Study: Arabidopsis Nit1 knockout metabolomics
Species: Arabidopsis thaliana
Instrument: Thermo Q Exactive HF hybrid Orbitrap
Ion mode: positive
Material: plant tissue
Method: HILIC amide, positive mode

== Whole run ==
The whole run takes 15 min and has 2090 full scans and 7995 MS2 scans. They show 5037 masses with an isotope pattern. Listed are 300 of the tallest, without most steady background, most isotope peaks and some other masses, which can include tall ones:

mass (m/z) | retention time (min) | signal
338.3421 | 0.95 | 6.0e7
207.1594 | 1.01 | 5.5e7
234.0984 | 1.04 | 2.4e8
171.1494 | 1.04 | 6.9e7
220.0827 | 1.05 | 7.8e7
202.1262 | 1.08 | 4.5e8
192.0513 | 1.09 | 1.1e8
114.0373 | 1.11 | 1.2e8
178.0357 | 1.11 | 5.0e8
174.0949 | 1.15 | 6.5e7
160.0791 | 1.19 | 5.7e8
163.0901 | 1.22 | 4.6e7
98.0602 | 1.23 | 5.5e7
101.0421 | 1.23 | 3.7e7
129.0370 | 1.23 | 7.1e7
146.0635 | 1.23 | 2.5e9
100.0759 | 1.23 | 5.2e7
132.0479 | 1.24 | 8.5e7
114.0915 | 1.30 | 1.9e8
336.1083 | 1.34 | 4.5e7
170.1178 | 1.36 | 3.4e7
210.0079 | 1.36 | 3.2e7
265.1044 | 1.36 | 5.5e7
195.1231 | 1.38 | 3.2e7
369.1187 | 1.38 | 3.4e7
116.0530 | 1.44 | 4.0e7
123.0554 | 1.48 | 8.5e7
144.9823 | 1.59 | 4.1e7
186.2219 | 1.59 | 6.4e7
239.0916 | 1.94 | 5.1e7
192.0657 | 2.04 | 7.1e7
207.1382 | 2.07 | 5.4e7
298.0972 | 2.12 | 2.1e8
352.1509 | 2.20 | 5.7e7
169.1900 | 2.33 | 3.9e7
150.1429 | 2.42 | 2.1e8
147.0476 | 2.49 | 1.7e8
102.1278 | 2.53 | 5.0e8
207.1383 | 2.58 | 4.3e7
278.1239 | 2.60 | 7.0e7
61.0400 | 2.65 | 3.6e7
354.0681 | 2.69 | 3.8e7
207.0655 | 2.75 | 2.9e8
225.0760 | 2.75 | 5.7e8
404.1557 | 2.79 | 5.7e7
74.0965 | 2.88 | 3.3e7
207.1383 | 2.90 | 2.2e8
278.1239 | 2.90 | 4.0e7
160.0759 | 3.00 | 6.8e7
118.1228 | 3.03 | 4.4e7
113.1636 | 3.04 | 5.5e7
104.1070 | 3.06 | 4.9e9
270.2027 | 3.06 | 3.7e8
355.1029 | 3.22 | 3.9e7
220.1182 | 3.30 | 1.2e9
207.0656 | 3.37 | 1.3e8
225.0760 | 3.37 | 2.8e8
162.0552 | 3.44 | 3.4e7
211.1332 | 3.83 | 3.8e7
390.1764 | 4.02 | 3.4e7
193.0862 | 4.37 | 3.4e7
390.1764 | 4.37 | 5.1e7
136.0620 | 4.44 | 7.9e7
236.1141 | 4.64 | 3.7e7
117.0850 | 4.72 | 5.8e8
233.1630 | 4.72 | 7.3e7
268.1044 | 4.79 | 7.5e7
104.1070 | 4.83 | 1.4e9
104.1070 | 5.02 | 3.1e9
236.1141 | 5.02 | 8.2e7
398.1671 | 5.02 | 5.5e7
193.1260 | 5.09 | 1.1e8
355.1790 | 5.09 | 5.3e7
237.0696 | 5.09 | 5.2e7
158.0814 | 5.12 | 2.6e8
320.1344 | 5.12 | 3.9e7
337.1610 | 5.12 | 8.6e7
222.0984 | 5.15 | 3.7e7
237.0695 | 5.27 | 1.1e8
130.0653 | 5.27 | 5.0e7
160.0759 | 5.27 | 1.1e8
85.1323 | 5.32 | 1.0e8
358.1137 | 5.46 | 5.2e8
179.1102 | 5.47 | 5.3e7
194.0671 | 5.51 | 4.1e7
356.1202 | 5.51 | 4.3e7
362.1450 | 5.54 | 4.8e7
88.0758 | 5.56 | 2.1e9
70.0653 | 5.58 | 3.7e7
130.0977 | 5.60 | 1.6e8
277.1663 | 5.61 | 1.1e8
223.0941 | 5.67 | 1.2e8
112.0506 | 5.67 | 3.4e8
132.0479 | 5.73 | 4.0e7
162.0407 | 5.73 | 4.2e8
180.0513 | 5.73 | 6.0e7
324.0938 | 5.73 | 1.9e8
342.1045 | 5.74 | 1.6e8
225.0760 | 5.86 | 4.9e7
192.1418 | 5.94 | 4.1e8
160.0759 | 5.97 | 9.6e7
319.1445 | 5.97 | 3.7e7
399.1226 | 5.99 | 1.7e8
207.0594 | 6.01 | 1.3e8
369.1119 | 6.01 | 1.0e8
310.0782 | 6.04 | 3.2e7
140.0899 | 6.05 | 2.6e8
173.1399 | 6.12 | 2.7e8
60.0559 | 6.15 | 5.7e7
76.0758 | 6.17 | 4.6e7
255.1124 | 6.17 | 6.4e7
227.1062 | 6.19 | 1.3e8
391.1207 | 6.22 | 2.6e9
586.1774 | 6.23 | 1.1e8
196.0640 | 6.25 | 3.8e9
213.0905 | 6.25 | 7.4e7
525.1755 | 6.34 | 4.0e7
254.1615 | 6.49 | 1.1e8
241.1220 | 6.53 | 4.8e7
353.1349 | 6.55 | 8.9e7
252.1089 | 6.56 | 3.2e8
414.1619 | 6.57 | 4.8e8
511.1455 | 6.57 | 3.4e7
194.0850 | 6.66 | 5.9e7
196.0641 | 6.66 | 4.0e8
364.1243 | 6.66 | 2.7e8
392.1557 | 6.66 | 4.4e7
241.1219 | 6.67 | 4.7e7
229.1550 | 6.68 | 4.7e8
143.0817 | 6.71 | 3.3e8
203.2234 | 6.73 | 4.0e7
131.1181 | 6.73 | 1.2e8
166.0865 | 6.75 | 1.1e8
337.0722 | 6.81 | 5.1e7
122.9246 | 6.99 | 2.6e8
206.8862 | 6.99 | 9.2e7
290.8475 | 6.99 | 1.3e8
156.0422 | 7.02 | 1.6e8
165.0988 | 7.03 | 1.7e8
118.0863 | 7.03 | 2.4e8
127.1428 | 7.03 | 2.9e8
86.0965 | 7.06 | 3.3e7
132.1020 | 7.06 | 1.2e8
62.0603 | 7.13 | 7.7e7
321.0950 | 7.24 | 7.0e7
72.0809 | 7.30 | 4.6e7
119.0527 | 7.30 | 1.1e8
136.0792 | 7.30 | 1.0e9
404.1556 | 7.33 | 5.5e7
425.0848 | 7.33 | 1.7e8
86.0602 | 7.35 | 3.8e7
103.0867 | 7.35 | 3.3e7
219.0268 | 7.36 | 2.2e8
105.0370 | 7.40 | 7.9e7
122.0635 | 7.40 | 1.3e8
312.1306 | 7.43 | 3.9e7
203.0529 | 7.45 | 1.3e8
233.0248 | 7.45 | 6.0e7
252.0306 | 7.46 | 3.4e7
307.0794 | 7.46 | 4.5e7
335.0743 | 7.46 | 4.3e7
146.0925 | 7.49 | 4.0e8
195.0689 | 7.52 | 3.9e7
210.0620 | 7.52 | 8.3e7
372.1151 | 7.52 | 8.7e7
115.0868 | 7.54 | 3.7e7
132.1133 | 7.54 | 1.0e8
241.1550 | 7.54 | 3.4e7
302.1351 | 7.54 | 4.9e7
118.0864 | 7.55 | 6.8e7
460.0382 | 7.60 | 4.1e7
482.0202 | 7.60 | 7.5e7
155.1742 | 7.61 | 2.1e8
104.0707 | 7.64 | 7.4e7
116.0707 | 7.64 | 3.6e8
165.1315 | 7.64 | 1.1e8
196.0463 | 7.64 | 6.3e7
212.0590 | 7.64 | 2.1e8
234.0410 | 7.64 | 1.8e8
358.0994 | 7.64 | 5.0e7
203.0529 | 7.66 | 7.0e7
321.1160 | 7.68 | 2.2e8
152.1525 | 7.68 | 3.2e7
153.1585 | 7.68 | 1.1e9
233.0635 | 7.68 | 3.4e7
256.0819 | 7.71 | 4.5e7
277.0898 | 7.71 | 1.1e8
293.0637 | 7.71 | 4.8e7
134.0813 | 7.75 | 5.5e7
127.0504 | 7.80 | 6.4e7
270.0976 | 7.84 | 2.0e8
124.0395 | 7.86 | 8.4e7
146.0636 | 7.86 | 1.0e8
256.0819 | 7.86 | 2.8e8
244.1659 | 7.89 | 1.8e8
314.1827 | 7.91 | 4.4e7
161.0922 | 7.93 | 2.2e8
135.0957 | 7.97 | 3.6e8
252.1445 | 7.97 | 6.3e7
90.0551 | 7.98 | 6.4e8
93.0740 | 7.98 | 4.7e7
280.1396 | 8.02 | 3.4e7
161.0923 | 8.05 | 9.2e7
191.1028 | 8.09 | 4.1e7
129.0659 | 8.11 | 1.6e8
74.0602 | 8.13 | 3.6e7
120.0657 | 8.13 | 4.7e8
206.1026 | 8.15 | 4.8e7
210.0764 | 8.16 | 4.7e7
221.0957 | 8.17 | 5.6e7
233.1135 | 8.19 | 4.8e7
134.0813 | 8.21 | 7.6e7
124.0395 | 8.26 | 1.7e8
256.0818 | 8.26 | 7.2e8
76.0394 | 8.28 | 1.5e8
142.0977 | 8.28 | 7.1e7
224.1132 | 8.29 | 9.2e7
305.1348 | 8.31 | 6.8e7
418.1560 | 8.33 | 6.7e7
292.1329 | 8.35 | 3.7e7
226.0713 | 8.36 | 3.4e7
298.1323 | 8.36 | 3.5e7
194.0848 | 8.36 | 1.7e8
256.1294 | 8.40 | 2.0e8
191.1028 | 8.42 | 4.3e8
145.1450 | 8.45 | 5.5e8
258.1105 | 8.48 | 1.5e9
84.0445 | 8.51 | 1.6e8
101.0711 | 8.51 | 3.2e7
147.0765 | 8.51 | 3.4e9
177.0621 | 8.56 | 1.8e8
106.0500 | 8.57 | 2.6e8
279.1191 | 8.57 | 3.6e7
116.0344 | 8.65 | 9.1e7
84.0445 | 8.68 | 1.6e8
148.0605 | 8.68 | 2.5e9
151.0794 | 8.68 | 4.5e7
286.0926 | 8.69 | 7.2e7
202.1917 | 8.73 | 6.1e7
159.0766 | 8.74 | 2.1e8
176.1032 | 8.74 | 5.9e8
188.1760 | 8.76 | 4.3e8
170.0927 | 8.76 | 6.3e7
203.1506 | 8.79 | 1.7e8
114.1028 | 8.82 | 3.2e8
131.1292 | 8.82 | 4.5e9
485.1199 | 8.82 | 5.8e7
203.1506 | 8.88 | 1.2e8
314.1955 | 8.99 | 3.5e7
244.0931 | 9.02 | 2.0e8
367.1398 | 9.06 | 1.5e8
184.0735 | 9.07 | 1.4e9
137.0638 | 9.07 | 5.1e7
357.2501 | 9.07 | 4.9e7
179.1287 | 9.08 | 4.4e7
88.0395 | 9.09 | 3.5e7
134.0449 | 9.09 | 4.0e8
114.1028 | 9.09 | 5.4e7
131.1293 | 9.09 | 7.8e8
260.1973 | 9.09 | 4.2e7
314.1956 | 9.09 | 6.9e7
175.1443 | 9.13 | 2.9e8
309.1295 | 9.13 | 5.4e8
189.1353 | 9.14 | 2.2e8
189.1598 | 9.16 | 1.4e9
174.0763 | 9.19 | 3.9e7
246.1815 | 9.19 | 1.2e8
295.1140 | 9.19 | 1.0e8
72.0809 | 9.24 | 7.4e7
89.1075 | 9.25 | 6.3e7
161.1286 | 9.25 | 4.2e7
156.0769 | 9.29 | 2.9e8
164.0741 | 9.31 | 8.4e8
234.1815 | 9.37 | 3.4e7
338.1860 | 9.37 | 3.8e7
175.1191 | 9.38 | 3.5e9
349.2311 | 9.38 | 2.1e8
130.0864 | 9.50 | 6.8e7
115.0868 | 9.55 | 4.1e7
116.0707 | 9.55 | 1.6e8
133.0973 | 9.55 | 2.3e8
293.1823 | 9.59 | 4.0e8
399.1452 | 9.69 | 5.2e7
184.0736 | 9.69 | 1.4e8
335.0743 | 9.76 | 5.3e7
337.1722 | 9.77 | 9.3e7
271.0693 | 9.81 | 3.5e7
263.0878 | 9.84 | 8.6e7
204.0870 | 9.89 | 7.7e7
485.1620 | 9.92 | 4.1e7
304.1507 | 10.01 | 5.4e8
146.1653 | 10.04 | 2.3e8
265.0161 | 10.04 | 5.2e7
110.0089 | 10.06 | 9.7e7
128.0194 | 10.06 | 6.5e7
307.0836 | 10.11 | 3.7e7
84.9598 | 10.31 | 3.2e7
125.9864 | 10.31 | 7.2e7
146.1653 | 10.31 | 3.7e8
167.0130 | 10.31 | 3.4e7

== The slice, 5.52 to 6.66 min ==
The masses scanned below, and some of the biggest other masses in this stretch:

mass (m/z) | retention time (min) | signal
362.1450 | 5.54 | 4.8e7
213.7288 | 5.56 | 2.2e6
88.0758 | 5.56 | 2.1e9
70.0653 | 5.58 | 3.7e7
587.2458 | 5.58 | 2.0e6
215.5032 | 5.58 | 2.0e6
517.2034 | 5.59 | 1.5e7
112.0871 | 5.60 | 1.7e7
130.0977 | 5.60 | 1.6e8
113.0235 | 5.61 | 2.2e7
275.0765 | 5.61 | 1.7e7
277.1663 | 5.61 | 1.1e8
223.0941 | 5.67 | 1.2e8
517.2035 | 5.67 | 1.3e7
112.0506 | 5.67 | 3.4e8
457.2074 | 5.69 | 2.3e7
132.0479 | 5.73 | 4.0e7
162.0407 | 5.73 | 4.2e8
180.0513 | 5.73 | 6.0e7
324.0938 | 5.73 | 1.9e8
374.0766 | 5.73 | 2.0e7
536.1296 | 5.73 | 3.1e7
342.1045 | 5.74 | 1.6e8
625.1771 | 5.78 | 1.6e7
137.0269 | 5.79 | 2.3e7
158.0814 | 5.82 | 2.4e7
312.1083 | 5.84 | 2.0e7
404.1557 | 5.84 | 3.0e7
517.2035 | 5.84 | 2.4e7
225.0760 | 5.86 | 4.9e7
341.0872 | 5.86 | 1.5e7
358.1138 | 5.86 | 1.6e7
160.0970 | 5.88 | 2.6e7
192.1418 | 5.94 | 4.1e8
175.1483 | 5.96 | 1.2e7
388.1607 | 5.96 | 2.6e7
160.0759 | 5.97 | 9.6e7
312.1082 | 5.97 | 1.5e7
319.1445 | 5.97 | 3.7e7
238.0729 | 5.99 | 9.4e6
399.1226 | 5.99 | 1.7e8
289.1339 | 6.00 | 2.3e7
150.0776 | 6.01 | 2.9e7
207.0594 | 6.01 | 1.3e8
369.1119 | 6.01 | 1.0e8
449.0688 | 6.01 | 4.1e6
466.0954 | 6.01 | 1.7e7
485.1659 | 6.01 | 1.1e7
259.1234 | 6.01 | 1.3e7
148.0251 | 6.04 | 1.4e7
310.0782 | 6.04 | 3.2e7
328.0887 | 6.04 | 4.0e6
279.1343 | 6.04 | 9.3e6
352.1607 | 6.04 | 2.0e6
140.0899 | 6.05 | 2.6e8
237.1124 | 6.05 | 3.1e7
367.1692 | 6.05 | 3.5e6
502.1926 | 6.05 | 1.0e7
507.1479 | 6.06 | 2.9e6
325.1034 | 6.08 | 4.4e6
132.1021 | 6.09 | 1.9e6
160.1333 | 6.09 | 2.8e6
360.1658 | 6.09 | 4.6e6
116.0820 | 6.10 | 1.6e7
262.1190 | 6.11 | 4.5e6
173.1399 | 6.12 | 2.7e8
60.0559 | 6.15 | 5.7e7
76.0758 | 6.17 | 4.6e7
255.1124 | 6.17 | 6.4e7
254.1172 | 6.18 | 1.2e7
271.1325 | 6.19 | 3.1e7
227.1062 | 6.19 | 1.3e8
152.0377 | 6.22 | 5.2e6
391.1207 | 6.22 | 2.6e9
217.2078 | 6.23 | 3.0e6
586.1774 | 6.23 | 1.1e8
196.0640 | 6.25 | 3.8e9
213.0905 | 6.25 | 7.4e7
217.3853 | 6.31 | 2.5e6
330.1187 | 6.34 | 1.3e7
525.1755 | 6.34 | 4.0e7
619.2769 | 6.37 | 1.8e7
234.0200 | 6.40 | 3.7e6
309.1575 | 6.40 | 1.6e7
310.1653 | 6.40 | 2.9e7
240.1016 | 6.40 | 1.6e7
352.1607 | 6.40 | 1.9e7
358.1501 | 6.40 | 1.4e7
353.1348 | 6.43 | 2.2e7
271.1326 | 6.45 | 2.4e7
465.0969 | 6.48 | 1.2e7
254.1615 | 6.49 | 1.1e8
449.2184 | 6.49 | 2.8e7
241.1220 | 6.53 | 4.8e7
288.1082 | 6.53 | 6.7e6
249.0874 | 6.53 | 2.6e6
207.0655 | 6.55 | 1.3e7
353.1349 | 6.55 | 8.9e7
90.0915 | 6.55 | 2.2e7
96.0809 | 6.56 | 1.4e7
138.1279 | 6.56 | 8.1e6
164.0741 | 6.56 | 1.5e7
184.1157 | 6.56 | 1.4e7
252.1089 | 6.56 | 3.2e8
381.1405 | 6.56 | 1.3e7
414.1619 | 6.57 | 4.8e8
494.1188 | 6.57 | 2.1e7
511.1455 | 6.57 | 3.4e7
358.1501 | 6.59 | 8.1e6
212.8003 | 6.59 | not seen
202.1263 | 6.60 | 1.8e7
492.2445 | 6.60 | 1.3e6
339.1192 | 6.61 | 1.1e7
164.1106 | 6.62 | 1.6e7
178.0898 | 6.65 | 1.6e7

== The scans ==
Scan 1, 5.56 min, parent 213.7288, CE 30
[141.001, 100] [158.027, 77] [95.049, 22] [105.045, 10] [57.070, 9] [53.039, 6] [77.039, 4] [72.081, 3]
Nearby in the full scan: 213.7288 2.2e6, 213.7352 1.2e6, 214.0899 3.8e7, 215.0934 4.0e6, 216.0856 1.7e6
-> No annotation. The spectrum may be mixed.

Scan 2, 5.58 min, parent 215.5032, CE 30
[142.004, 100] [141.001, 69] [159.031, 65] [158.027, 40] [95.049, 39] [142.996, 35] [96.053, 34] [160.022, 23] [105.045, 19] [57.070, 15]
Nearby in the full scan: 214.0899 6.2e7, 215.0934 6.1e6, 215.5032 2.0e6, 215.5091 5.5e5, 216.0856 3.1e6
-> Unassigned. The spectrum may be mixed.

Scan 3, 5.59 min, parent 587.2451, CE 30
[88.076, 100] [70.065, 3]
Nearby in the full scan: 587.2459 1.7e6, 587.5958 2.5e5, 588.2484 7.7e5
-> Small ions: 88.076 C4H10NO+. Tentative formulas, best first: C26H39N2O13+, score 0.31.

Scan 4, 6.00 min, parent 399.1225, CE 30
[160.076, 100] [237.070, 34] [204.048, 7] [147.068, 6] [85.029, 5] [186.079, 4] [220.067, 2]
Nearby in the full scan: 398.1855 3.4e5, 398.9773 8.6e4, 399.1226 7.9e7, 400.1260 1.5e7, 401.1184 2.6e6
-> C17H23N2O7S+; most likely C17H22N2O7S as [M+H]+. No structure assigned.
Candidates for C17H22N2O7S [M+H]+, with the chance of each:
  COc1cccc2[nH]cc(CC(=NO)SC3OC(CO)C(O)C(O)C3O)c12: 49%
  other: 51%
Peak formulas, by exact mass:
  85.029 C4H5O2+
  160.076 C10H10NO+
  204.048 C11H10NOS+
  237.070 C11H13N2O2S+

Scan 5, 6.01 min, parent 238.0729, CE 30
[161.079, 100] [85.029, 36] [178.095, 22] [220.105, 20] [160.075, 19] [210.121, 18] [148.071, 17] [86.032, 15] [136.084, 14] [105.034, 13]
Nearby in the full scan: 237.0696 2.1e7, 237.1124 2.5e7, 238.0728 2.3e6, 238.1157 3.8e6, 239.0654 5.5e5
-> Ion formula C11H13N2O2S+; adduct and structure open. The selected precursor is its M+1 isotope peak. The spectrum may be mixed.

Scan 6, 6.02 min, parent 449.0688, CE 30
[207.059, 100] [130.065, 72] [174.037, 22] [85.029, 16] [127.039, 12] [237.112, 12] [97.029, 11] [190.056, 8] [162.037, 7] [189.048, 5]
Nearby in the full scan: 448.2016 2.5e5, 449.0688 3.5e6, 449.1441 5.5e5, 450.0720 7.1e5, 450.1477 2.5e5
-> Putatively Indolylmethyl glucosinolate (C16H20N2O9S2, [M+H]+): O=S(=O)(O)ON=C(Cc1c[nH]c2ccccc12)SC1OC(CO)C(O)C(O)C1O.
Peak formulas, by exact mass:
  85.029 C4H5O2+
  97.029 C5H5O2+
  127.039 C6H7O3+
  130.065 C9H8N+ indolylmethyl (quinolinium)
  162.037 C9H8NS+
  174.037 C10H8NS+
  189.048 C10H9N2S+
  207.059 C10H11N2OS+

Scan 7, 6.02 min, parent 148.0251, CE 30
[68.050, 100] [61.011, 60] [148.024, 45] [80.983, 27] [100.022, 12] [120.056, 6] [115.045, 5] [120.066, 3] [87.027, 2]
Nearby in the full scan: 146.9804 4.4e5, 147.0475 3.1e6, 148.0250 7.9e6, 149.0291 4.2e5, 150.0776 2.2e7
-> Ion formula C5H10NS2+; adduct and structure open.
Peak formulas, by exact mass:
  61.011 C2H5S+ (C3H5NS lost)
  68.050 C4H6N+ (CH4S2 lost)
  80.983 CH5S2+ (C4H5N lost)
  100.022 C4H6NS+ (CH4S lost)
  148.024 precursor

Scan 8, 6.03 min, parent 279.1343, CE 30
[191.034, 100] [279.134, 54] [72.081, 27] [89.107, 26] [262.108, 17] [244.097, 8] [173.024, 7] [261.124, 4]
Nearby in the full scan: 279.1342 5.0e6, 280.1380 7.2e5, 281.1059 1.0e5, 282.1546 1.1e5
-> C14H19N2O4+; most likely C14H18N2O4 as [M+H]+. No structure assigned. Likely class: Cinnamic acids and derivatives.
Candidates for C14H18N2O4 [M+H]+, with the chance of each:
  NCCCCNC(=O)C=Cc1ccc(O)c(C(=O)O)c1 (in silico): 12%
  other: 88%
Peak formulas, by exact mass:
  72.081 C4H10N+
  89.107 C4H13N2+
  191.034 C10H7O4+ (C4H12N2 lost)
  244.097 C14H14NO3+ (H2O + NH3 lost)
  261.124 C14H17N2O3+ (H2O lost)
  262.108 C14H16NO4+ (NH3 lost)
  279.134 precursor

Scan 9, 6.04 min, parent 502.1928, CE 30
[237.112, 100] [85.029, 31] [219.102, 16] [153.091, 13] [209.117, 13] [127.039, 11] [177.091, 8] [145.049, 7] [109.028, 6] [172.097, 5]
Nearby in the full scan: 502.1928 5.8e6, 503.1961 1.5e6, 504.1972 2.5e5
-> C22H32NO12+; most likely C22H28O12 as [M+NH4]+. No structure assigned.
Peak formulas, by exact mass:
  85.029 C4H5O2+
  109.028 C6H5O2+
  127.039 C6H7O3+
  145.049 C6H9O4+
  153.091 C9H13O2+
  172.097 C8H14NO3+
  177.091 C11H13O2+
  209.117 C12H17O3+
  219.102 C13H15O3+
  237.112 C13H17O4+

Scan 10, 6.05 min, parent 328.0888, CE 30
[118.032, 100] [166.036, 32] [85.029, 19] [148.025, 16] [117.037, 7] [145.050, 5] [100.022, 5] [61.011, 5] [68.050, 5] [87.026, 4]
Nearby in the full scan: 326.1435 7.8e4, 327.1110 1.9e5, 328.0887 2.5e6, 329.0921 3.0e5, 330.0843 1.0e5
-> C11H22NO6S2+; most likely C11H21NO6S2 as [M+H]+. No structure assigned. Likely class: Organooxygen compounds.
Candidates for C11H21NO6S2 [M+H]+, with the chance of each:
  CSCCCC(=NO)SC1OC(CO)C(O)C(O)C1O: 49%
  other: 51%
Peak formulas, by exact mass:
  61.011 C2H5S+
  68.050 C4H6N+
  85.029 C4H5O2+
  87.026 C4H7S+
  100.022 C4H6NS+
  117.037 C5H9OS+
  118.032 C4H8NOS+
  145.050 C6H9O4+
  148.025 C5H10NS2+
  166.036 C5H12NOS2+

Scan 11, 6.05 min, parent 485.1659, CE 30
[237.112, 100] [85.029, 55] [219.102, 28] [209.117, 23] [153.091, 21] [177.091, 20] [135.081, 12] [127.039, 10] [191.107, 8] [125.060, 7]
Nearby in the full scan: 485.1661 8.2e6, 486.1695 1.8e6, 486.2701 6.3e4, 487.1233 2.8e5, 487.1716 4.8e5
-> C22H29O12+; most likely C22H28O12 as [M+H]+. No structure assigned.
Peak formulas, by exact mass:
  85.029 C4H5O2+
  125.060 C7H9O2+
  127.039 C6H7O3+
  135.081 C9H11O+
  153.091 C9H13O2+
  177.091 C11H13O2+
  191.107 C12H15O2+
  209.117 C12H17O3+
  219.102 C13H15O3+
  237.112 C13H17O4+

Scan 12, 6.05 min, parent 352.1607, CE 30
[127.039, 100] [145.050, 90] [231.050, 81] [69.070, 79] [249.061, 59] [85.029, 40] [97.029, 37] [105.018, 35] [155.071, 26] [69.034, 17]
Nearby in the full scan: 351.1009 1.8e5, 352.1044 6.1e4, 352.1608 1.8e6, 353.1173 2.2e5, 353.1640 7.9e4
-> C14H26NO9+; most likely C14H22O9 as [M+NH4]+. No structure assigned.
Candidates for C14H22O9 [M+NH4]+, with the chance of each:
  CC(C)=CCOC1OC(COC(=O)CC(=O)O)C(O)C(O)C1O (in silico): 10%
  C=CC(C)(C)OC1OC(COC(=O)CC(=O)O)C(O)C(O)C1O (in silico): 4%
  other: 86%
Peak formulas, by exact mass:
  69.034 C4H5O+
  69.070 C5H9+
  85.029 C4H5O2+
  97.029 C5H5O2+
  105.018 C3H5O4+
  127.039 C6H7O3+
  145.050 C6H9O4+
  155.071 C8H11O3+
  249.061 C9H13O8+

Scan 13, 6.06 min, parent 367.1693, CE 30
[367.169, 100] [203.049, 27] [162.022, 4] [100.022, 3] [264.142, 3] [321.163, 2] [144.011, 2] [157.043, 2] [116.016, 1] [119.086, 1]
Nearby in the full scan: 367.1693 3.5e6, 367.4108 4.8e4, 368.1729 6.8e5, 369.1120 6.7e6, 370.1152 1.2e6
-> Ion formula C18H27N2O4S+; adduct and structure open.
Peak formulas, by exact mass:
  100.022 C4H6NS+
  116.016 C4H6NOS+
  119.086 C9H11+
  144.011 C5H6NO2S+
  157.043 C6H9N2OS+
  162.022 C5H8NO3S+
  203.049 C7H11N2O3S+
  264.142 C15H22NOS+
  321.163 C17H25N2O2S+ (CH2O2 lost)
  367.169 precursor

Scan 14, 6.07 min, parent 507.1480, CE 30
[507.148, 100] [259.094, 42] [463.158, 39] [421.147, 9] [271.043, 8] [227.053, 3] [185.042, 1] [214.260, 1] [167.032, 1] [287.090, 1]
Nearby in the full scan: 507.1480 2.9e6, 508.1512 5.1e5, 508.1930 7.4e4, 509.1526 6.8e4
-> Elutes with scan 9, and together they fit one molecule, C22H28O12, as [M+NH4]+ there and [M+Na]+ here. The ion is then C22H28NaO12+.
Peak formulas, by exact mass:
  227.053 C8H12NaO6+
  259.094 C13H16NaO4+
  271.043 C9H12NaO8+
  421.147 C19H26NaO9+ (C3H2O3 lost)
  463.158 C21H28NaO10+ (CO2 lost)
  507.148 precursor

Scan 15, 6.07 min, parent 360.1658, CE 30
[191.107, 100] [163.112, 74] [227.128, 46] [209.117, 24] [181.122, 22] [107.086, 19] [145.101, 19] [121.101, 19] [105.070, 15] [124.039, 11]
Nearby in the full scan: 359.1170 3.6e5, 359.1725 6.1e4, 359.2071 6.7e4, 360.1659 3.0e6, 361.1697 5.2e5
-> Ion formula C16H26NO8+; adduct and structure open.
Peak formulas, by exact mass:
  105.070 C8H9+
  107.086 C8H11+
  121.101 C9H13+
  145.101 C11H13+
  163.112 C11H15O+
  181.122 C11H17O2+
  191.107 C12H15O2+
  209.117 C12H17O3+
  227.128 C12H19O4+

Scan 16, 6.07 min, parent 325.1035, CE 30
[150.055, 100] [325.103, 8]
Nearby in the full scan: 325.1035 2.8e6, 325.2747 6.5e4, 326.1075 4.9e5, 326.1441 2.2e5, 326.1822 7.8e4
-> Ion formula C14H17N2O7+; adduct and structure open.
Peak formulas, by exact mass:
  150.055 C8H8NO2+
  325.103 precursor

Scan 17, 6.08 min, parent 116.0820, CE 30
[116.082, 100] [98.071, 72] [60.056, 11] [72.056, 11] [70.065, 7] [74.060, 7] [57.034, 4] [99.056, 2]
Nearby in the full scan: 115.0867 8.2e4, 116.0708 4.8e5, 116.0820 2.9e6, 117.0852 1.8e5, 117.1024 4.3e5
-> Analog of 3-Guanidinopropionic acid (N=C(N)NCCC(=O)O); mass difference -15.9949, -O. 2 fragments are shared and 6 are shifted. Likely C4H9N3O, observed as [M+H]+. The formula is firmer than the structure.
Peak formulas, by exact mass:
  57.034 C3H5O+ (CH5N3 lost)
  74.060 C3H8NO+ (CH2N2 lost)
  98.071 C4H8N3+ (H2O lost)
  99.056 C4H7N2O+ (NH3 lost)
  116.082 precursor

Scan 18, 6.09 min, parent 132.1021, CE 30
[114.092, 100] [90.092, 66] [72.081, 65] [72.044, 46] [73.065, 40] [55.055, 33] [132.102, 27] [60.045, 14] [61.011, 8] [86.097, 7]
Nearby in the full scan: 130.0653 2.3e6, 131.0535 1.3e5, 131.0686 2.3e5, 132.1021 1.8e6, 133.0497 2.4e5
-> C6H14NO2+; most likely C6H13NO2 as [M+H]+. No structure assigned. Likely class: Carboxylic acids and derivatives.
Candidates for C6H13NO2 [M+H]+, with the chance of each:
  N-(4-hydroxybutyl)acetamide, CC(=O)NCCCCO: 48%
  other: 52%
Peak formulas, by exact mass:
  55.055 C4H7+ (C2H7NO2 lost)
  60.045 C2H6NO+ (C4H8O lost)
  72.044 C3H6NO+ (C3H8O lost)
  72.081 C4H10N+ (C2H4O2 lost)
  73.065 C4H9O+ (C2H5NO lost)
  86.097 C5H12N+ (CH2O2 lost)
  90.092 C4H12NO+ (C2H2O lost)
  114.092 C6H12NO+ (H2O lost)
  132.102 precursor

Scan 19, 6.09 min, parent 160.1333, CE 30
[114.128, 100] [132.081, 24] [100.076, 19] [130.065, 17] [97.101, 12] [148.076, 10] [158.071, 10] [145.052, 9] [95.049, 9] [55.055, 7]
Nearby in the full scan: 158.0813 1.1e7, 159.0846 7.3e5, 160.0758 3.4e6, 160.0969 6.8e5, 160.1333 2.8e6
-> Ion formula C8H18NO2+; adduct and structure open.
Peak formulas, by exact mass:
  55.055 C4H7+
  97.101 C7H13+ (CH5NO2 lost)
  100.076 C5H10NO+ (C3H8O lost)
  114.128 C7H16N+ (CH2O2 lost)

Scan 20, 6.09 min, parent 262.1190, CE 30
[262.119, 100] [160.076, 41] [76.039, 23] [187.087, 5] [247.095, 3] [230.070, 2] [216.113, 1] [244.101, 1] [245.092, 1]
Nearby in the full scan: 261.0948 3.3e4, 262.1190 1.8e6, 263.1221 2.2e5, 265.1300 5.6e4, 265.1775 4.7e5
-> C13H16N3O3+; most likely C13H15N3O3 as [M+H]+. No structure assigned.
Peak formulas, by exact mass:
  76.039 C2H6NO2+
  160.076 C10H10NO+
  187.087 C11H11N2O+ (C2H5NO2 lost)
  262.119 precursor

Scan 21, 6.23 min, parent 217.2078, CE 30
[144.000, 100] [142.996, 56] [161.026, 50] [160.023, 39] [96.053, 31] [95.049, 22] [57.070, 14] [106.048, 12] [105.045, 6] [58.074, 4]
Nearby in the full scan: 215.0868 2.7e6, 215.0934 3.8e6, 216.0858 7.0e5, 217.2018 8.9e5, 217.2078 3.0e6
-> No annotation.

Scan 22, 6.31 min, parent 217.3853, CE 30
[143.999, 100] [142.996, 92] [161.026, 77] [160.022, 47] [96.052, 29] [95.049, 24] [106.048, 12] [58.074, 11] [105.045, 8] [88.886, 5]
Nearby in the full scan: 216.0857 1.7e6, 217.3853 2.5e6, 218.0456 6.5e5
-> No confident match or formula.

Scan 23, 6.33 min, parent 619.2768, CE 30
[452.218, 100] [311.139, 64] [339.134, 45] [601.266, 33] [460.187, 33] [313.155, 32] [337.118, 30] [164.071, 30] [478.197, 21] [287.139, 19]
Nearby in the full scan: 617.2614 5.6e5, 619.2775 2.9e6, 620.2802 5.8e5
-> C33H39N4O8+; most likely C33H38N4O8 as [M+H]+. No structure assigned. Likely class: Tetrapyrroles and derivatives.
Candidates for C33H38N4O8 [M+H]+, with the chance of each:
  C=CC1=C(C)C(Cc2[nH]c(C3c4[nH]c(CC5NC(=O)C(C)=C5CCO)c(C)c4C(=O)C3C(=O)O)c(CCC(=O)O)c2C)NC1=O (in silico): 17%
  other: 83%
Peak formulas, by exact mass:
  164.071 C9H10NO2+
  287.139 C16H19N2O3+
  311.139 C18H19N2O3+
  313.155 C18H21N2O3+
  337.118 C19H17N2O4+
  339.134 C19H19N2O4+
  452.218 C25H30N3O5+
  460.187 C26H26N3O5+
  478.197 C26H28N3O6+
  601.266 C33H37N4O7+ (H2O lost)

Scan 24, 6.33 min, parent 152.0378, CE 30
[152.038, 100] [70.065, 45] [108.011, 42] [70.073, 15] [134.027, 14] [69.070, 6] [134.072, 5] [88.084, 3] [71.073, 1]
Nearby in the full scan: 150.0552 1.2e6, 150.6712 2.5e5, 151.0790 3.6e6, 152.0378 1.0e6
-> Ion formula C4H10NO3S+; adduct and structure open.
Candidates, with the chance of each:
  2-(ethenylamino)ethanesulfonic acid, C=CNCCS(=O)(=O)O as [M+H]+: 30%
  2-(2-hydroxyethylamino)ethanesulfonic acid, O=S(=O)(O)CCNCCO as [M+H-H2O]+: 14%
  2-(aziridin-1-yl)ethanesulfonic acid, O=S(=O)(O)CCN1CC1 as [M+H]+: 8%
  other: 48%
Peak formulas, by exact mass:
  70.065 C4H8N+ (H2O3S lost)
  108.011 C2H6NO2S+ (C2H4O lost)
  134.027 C4H8NO2S+ (H2O lost)
  152.038 precursor

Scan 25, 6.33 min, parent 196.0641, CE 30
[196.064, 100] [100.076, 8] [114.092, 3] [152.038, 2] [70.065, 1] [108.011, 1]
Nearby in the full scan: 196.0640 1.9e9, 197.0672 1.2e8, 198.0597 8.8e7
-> Level 2: MES | C6H13NO4S | [M+H]+ | O=S(=O)(O)CCN1CCOCC1. Compound class: Organoheterocyclic compounds / Oxazinanes.
Peak formulas, by exact mass:
  70.065 C4H8N+
  100.076 C5H10NO+ methylene-morpholinium
  108.011 C2H6NO2S+ (C4H8O2 lost)
  114.092 C6H12NO+ (piece *CCN1CCOCC1)
  152.038 C4H10NO3S+ (C2H4O lost)
  196.064 precursor

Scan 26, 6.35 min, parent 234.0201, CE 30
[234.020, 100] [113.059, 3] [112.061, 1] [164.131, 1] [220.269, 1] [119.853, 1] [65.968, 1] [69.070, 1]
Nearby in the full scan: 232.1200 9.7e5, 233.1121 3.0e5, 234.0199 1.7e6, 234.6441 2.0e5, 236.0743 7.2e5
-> Ion formula C6H13KNO4S+; adduct and structure open. Another ion of the same compound would help confirm this.
Peak formulas, by exact mass:
  69.070 C5H9+
  113.059 C6H9O2+
  234.020 precursor

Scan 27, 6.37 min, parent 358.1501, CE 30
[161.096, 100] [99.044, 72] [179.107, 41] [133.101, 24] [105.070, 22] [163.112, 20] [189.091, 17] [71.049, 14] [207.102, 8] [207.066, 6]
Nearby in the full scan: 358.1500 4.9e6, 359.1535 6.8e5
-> C16H24NO8+; most likely C16H20O8 as [M+NH4]+. No structure assigned.
Peak formulas, by exact mass:
  71.049 C4H7O+
  99.044 C5H7O2+
  105.070 C8H9+
  133.101 C10H13+
  161.096 C11H13O+
  163.112 C11H15O+
  179.107 C11H15O2+
  189.091 C12H13O2+
  207.066 C11H11O4+
  207.102 C12H15O3+

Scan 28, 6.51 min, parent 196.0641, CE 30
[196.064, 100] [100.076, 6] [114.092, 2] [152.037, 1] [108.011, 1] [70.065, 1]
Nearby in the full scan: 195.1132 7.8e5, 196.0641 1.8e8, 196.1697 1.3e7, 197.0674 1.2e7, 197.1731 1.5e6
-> Neutral formula C6H13NO4S ([M+H]+); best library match MES, SMILES O=S(=O)(O)CCN1CCOCC1. Belongs to Organoheterocyclic compounds / Oxazinanes.
Peak formulas, by exact mass:
  70.065 C4H8N+
  100.076 C5H10NO+ methylene-morpholinium
  108.011 C2H6NO2S+ (C4H8O2 lost)
  114.092 C6H12NO+ (piece *CCN1CCOCC1)
  152.037 C4H10NO3S+ (C2H4O lost)
  196.064 precursor

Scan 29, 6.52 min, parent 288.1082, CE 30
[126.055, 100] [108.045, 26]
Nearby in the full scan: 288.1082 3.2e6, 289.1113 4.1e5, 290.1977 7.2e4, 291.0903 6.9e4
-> C12H18NO7+; most likely C12H17NO7 as [M+H]+. No structure assigned.
Peak formulas, by exact mass:
  108.045 C6H6NO+
  126.055 C6H8NO2+

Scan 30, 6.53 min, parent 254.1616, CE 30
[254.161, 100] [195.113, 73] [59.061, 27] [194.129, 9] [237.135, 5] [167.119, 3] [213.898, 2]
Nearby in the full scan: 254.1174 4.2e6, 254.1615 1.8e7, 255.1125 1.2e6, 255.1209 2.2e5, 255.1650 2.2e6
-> Ion formula C11H20N5O2+; adduct and structure open. Likely class: Carboxylic acids and derivatives.
Peak formulas, by exact mass:
  59.061 C2H7N2+
  167.119 C9H15N2O+ (C2H5N3O lost)
  194.129 C10H16N3O+ (CH4N2O lost)
  195.113 C10H15N2O2+ (CH5N3 lost)
  237.135 C11H17N4O2+ (NH3 lost)
  254.161 precursor

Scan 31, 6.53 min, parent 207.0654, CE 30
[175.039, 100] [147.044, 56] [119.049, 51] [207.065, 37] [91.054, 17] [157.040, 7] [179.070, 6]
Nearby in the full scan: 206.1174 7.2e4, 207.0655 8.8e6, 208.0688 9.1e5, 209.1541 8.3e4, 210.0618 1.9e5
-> Ion formula C11H11O4+; adduct and structure open. Likely class: Cinnamic acids and derivatives.
Peak formulas, by exact mass:
  91.054 C7H7+
  119.049 C8H7O+ (C3H4O3 lost)
  147.044 C9H7O2+ (C2H4O2 lost)
  175.039 C10H7O3+ (CH4O lost)
  179.070 C10H11O3+ (CO lost)
  207.065 precursor

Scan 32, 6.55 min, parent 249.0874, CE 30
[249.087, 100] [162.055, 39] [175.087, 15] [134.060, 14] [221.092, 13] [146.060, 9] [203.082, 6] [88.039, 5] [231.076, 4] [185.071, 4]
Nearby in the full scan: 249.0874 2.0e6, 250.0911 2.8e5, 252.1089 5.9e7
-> C12H13N2O4+; most likely C12H12N2O4 as [M+H]+. No structure assigned.
Candidates for C12H12N2O4 [M+H]+, with the chance of each:
  2-formamido-3-(5-hydroxy-1H-indol-3-yl)propanoic acid, O=CNC(Cc1c[nH]c2ccc(O)cc12)C(=O)O: 43%
  other: 57%
Peak formulas, by exact mass:
  88.039 C3H6NO2+
  134.060 C8H8NO+
  146.060 C9H8NO+
  162.055 C9H8NO2+ (C3H5NO2 lost)
  175.087 C10H11N2O+ (C2H2O3 lost)
  185.071 C11H9N2O+ (CH2O2 + H2O lost)
  203.082 C11H11N2O2+ (CH2O2 lost)
  221.092 C11H13N2O3+ (CO lost)
  231.076 C12H11N2O3+ (H2O lost)
  249.087 precursor

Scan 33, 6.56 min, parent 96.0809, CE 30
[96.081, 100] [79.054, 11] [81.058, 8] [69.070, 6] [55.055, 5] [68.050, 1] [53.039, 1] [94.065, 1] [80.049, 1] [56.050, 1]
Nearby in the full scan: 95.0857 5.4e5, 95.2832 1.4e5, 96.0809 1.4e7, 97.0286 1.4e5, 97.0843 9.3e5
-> Ion formula C6H10N+; adduct and structure open. Possibly formed in the source.
Peak formulas, by exact mass:
  53.039 C4H5+ (C2H5N lost)
  55.055 C4H7+ (C2H3N lost)
  56.050 C3H6N+ (C3H4 lost)
  68.050 C4H6N+ (C2H4 lost)
  69.070 C5H9+ (HCN lost)
  79.054 C6H7+ (NH3 lost)
  80.049 C5H6N+ (CH4 lost)
  96.081 precursor

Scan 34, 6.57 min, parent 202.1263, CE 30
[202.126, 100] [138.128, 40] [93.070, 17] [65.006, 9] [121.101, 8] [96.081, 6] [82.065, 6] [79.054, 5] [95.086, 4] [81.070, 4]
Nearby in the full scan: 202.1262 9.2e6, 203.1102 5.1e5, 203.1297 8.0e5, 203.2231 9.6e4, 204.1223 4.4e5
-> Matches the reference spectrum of 9-methanesulfinylnonanenitrile. Formula C10H19NOS, ion [M+H]+, structure CS(=O)CCCCCCCCC#N. (Organosulfur compounds > Sulfoxides).
Peak formulas, by exact mass:
  79.054 C6H7+
  81.070 C6H9+
  82.065 C5H8N+ (piece *CCCCC#N)
  93.070 C7H9+
  95.086 C7H11+
  96.081 C6H10N+ (piece *CCCCCC#N)
  121.101 C9H13+
  138.128 C9H16N+ (piece *CCCCCCCCC#N)
  202.126 precursor

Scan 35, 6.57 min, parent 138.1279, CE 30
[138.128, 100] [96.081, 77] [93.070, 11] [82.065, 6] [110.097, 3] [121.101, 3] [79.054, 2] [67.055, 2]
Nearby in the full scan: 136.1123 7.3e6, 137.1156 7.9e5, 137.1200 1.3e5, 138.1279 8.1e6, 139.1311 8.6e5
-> Elutes with scan 34, which has this ion among its fragments, so it may be a piece broken off in the ion source. Without that clue: Ion formula C9H16N+; adduct and structure open. Possibly formed in the source.
Peak formulas, by exact mass:
  82.065 C5H8N+ (C4H8 lost)
  93.070 C7H9+ (C2H7N lost)
  96.081 C6H10N+ (C3H6 lost)
  138.128 precursor

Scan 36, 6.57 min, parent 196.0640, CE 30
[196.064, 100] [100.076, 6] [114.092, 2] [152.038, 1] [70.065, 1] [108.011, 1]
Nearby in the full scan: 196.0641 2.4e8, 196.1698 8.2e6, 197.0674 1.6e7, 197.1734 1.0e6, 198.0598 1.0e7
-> Ion formula C6H14NO4S+; adduct and structure open.
Peak formulas, by exact mass:
  70.065 C4H8N+
  100.076 C5H10NO+ (CH4O3S lost)
  108.011 C2H6NO2S+ (C4H8O2 lost)
  114.092 C6H12NO+ (H2O3S lost)
  152.038 C4H10NO3S+ (C2H4O lost)
  196.064 precursor

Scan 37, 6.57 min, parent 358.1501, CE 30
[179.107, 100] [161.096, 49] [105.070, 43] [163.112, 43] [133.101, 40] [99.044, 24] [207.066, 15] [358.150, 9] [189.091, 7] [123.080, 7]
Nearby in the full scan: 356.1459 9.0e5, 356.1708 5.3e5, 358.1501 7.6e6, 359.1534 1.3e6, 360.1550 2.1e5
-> C16H24NO8+; most likely C16H20O8 as [M+NH4]+. No structure assigned.
Peak formulas, by exact mass:
  99.044 C5H7O2+
  105.070 C8H9+
  123.080 C8H11O+
  133.101 C10H13+
  161.096 C11H13O+
  163.112 C11H15O+
  179.107 C11H15O2+
  189.091 C12H13O2+
  207.066 C11H11O4+
  358.150 precursor

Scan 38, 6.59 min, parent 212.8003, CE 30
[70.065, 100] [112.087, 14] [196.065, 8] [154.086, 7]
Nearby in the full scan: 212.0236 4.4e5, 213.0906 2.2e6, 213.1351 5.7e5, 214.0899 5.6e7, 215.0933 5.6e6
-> No annotation.

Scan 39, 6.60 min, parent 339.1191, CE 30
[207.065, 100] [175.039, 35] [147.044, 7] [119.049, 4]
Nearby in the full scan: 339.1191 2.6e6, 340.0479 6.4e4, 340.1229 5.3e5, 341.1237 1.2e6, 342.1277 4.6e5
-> C15H19N2O7+; most likely C15H18N2O7 as [M+H]+. No structure assigned.
Candidates for C15H18N2O7 [M+H]+, with the chance of each:
  COc1cc(C=CC(=O)NC(CC(N)=O)C(=O)O)cc(OC)c1O (in silico): 17%
  other: 83%
Peak formulas, by exact mass:
  119.049 C8H7O+
  147.044 C9H7O2+
  175.039 C10H7O3+
  207.065 C11H11O4+

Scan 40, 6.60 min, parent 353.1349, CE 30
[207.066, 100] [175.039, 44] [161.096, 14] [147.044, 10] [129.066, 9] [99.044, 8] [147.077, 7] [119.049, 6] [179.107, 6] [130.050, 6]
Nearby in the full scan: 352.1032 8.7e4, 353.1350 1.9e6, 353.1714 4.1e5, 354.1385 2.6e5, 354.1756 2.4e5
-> C16H21N2O7+; most likely C16H20N2O7 as [M+H]+. No structure assigned. Likely class: Carboxylic acids and derivatives.
Candidates for C16H20N2O7 [M+H]+, with the chance of each:
  COc1cc(C=CC(=O)NC(CCC(N)=O)C(=O)O)cc(OC)c1O (in silico): 22%
  other: 78%
Peak formulas, by exact mass:
  99.044 C5H7O2+
  119.049 C8H7O+
  129.066 C5H9N2O2+
  130.050 C5H8NO3+
  147.044 C9H7O2+
  147.077 C5H11N2O3+
  161.096 C11H13O+
  175.039 C10H7O3+
  179.107 C11H15O2+
  207.066 C11H11O4+

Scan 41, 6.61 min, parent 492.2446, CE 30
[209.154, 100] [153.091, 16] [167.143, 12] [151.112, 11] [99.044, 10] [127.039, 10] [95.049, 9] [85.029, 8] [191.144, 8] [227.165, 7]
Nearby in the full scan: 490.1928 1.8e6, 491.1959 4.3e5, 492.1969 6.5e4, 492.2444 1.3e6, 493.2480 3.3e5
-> C22H38NO11+; most likely C22H34O11 as [M+NH4]+. No structure assigned.
Peak formulas, by exact mass:
  85.029 C4H5O2+
  95.049 C6H7O+
  99.044 C5H7O2+
  127.039 C6H7O3+
  151.112 C10H15O+
  153.091 C9H13O2+
  167.143 C11H19O+
  191.144 C13H19O+
  209.154 C13H21O2+
  227.165 C13H23O3+

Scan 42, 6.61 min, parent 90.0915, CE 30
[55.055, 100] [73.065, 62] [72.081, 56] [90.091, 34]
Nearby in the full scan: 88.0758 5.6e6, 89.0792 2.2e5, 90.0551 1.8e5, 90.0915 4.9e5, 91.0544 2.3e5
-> Ion formula C4H12NO+; adduct and structure open.
Candidates for C4H11NO [M+H]+, with the chance of each:
  4-Amino-1-butanol, NCCCCO: 12%
  other: 88%
Peak formulas, by exact mass:
  55.055 C4H7+ (H2O + NH3 lost)
  72.081 C4H10N+ (H2O lost)
  73.065 C4H9O+ (NH3 lost)
  90.091 precursor

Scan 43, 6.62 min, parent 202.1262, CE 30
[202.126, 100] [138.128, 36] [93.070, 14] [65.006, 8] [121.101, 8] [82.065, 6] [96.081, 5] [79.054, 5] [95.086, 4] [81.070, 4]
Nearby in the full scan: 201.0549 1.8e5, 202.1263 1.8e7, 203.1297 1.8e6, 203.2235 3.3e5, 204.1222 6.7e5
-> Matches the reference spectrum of 9-methanesulfinylnonanenitrile. Formula C10H19NOS, ion [M+H]+, structure CS(=O)CCCCCCCCC#N. Class: Organosulfur compounds / Sulfoxides.
Peak formulas, by exact mass:
  79.054 C6H7+
  81.070 C6H9+
  82.065 C5H8N+ (piece *CCCCC#N)
  93.070 C7H9+
  95.086 C7H11+
  96.081 C6H10N+ (piece *CCCCCC#N)
  121.101 C9H13+
  138.128 C9H16N+ (piece *CCCCCCCCC#N)
  202.126 precursor

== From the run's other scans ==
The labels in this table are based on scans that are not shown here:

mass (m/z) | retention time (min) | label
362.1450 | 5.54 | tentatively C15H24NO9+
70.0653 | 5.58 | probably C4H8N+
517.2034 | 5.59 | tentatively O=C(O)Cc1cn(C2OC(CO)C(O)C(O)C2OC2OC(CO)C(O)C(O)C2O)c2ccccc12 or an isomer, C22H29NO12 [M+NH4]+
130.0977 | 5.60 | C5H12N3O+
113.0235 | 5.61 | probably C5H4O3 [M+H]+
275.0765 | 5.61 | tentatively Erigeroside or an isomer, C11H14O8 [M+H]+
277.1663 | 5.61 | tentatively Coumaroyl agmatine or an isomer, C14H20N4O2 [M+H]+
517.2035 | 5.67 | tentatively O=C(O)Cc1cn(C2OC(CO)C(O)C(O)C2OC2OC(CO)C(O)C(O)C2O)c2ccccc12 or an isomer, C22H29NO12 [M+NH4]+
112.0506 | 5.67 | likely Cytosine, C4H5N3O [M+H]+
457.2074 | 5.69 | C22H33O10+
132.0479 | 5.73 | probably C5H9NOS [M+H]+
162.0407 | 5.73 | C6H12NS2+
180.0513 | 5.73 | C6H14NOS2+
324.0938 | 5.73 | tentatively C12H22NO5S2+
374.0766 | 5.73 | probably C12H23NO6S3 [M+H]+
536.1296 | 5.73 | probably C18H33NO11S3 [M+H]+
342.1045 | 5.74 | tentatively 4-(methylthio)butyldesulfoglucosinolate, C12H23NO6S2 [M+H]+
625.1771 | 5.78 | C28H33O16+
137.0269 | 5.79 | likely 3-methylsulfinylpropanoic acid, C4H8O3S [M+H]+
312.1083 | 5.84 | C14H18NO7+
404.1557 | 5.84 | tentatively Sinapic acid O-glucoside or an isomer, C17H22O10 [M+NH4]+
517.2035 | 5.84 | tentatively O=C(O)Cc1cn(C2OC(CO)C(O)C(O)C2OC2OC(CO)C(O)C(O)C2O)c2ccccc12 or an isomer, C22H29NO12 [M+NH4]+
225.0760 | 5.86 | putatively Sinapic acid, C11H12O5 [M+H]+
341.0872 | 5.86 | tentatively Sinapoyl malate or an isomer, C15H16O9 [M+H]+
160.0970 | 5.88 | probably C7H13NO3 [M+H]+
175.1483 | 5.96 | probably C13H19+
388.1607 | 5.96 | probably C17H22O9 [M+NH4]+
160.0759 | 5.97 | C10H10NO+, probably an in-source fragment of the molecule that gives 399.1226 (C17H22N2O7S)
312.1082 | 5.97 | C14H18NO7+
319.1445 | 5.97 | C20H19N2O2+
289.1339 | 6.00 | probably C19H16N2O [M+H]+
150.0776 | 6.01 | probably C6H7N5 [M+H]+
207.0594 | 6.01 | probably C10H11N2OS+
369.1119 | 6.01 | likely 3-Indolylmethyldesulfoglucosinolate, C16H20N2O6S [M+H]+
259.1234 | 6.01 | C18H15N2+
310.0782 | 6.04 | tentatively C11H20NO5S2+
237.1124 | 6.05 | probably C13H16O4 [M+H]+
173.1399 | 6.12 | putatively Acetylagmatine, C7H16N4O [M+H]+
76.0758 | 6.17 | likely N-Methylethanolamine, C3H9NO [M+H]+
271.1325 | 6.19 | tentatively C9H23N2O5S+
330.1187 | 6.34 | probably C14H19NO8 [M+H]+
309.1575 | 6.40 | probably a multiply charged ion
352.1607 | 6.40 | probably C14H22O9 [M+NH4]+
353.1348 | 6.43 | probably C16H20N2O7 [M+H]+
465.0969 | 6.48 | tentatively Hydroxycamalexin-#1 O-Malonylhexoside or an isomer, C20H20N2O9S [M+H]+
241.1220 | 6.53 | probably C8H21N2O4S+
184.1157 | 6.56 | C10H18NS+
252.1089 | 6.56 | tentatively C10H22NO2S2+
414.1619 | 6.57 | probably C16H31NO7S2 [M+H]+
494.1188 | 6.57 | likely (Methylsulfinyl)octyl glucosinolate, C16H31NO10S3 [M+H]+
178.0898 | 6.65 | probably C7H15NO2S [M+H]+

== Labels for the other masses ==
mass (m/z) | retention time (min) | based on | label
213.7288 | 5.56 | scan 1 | unlabelled
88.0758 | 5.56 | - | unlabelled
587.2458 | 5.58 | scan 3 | unlabelled
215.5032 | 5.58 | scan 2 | unlabelled
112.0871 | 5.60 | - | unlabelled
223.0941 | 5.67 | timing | probably [2M+H]+ of the molecule that gives 112.0506 (likely Cytosine)
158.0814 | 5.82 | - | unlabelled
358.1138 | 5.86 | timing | probably [M+NH4]+ of the molecule that gives 341.0872 (tentatively Sinapoyl malate or an isomer)
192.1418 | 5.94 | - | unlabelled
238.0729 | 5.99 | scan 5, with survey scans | probably an isotope peak of 237.0695
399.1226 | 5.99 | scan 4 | probably C17H22N2O7S [M+H]+
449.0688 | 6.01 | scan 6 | putatively Indolylmethyl glucosinolate, C16H20N2O9S2 [M+H]+
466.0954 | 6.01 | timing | probably [M+NH4]+ of the molecule that gives 449.0688 (putatively Indolylmethyl glucosinolate)
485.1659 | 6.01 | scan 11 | probably C22H28O12 [M+H]+
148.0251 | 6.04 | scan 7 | C5H10NS2+
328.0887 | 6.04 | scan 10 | probably C11H21NO6S2 [M+H]+
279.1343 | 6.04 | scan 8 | probably C14H18N2O4 [M+H]+
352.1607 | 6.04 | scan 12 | probably C14H22O9 [M+NH4]+
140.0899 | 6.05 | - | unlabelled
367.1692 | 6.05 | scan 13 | C18H27N2O4S+
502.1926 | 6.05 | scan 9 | probably C22H28O12 [M+NH4]+
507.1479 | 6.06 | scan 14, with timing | probably [M+Na]+ of the molecule that gives 502.1926 (C22H28O12)
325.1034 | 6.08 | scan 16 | C14H17N2O7+
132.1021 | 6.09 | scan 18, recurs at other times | probably C6H13NO2 [M+H]+ (perhaps background, or a peak's tail)
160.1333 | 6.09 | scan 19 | C8H18NO2+
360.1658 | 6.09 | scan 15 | C16H26NO8+
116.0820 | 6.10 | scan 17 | probably C4H9N3O [M+H]+
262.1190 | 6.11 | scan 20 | probably C13H15N3O3 [M+H]+
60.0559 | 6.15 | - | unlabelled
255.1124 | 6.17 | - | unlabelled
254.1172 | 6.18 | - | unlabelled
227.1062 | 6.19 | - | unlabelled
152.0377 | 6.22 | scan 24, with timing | C4H10NO3S+, probably an in-source fragment of the molecule that gives 196.0640 (putatively MES), usually a lab contaminant
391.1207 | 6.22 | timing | probably [2M+H]+ of the molecule that gives 196.0640 (putatively MES), usually a lab contaminant
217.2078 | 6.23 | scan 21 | unlabelled
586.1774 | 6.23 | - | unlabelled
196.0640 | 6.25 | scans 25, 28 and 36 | putatively MES, C6H13NO4S [M+H]+, usually a lab contaminant
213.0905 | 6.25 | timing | probably [M+NH4]+ of the molecule that gives 196.0640 (putatively MES), usually a lab contaminant
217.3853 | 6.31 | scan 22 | unlabelled
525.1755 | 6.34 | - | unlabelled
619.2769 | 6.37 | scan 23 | probably C33H38N4O8 [M+H]+
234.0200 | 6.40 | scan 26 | probably C6H13KNO4S+
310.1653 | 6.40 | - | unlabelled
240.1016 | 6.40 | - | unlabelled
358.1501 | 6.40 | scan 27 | probably C16H20O8 [M+NH4]+
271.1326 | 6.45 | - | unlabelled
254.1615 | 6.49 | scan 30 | C11H20N5O2+
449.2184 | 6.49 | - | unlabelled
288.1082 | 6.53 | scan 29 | probably C12H17NO7 [M+H]+
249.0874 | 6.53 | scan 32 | probably C12H12N2O4 [M+H]+
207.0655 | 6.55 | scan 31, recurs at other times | C11H11O4+ (perhaps background, or a peak's tail)
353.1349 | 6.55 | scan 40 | probably C16H20N2O7 [M+H]+
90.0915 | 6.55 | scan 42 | C4H12NO+
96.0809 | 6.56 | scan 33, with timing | C6H10N+, probably an in-source fragment of the molecule that gives 202.1263 (putatively 9-methanesulfinylnonanenitrile)
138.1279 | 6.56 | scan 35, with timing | C9H16N+, probably an in-source fragment of the molecule that gives 202.1263 (putatively 9-methanesulfinylnonanenitrile)
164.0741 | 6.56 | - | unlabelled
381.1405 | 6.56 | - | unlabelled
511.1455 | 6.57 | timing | probably [M+NH4]+ of the molecule that gives 494.1188 (likely (Methylsulfinyl)octyl glucosinolate)
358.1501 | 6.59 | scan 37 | probably C16H20O8 [M+NH4]+
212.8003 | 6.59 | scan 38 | unlabelled
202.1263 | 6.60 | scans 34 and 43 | putatively 9-methanesulfinylnonanenitrile, C10H19NOS [M+H]+
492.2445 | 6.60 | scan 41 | probably C22H34O11 [M+NH4]+
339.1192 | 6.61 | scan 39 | probably C15H18N2O7 [M+H]+
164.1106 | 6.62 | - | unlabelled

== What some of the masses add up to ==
- At 5.67 min, 2 masses probably come from one molecule, likely Cytosine (C4H5N3O): 112.0506 [M+H]+ and 223.0941 [2M+H]+.
- At 5.86 min, 2 masses probably come from one molecule, tentatively Sinapoyl malate or an isomer (C15H16O9): 341.0872 [M+H]+ and 358.1138 [M+NH4]+.
- At 5.99 min, 2 masses probably come from one molecule, C17H22N2O7S: 399.1226 [M+H]+ and 160.0759 fragment.
- At 6.01 min, 2 masses probably come from one molecule, putatively Indolylmethyl glucosinolate (C16H20N2O9S2): 449.0688 [M+H]+ and 466.0954 [M+NH4]+.
- At 6.05 min, 2 masses probably come from one molecule, C22H28O12: 502.1926 [M+NH4]+ and 507.1479 [M+Na]+.
- At 6.25 min, 4 masses probably come from one molecule, putatively MES (C6H13NO4S), usually a lab contaminant: 196.0640 [M+H]+, 213.0905 [M+NH4]+, 391.1207 [2M+H]+ and 152.0377 fragment.
- At 6.57 min, 2 masses probably come from one molecule, likely (Methylsulfinyl)octyl glucosinolate (C16H31NO10S3): 494.1188 [M+H]+ and 511.1455 [M+NH4]+.
- At 6.60 min, 3 masses probably come from one molecule, putatively 9-methanesulfinylnonanenitrile (C10H19NOS): 202.1263 [M+H]+, 96.0809 fragment and 138.1279 fragment.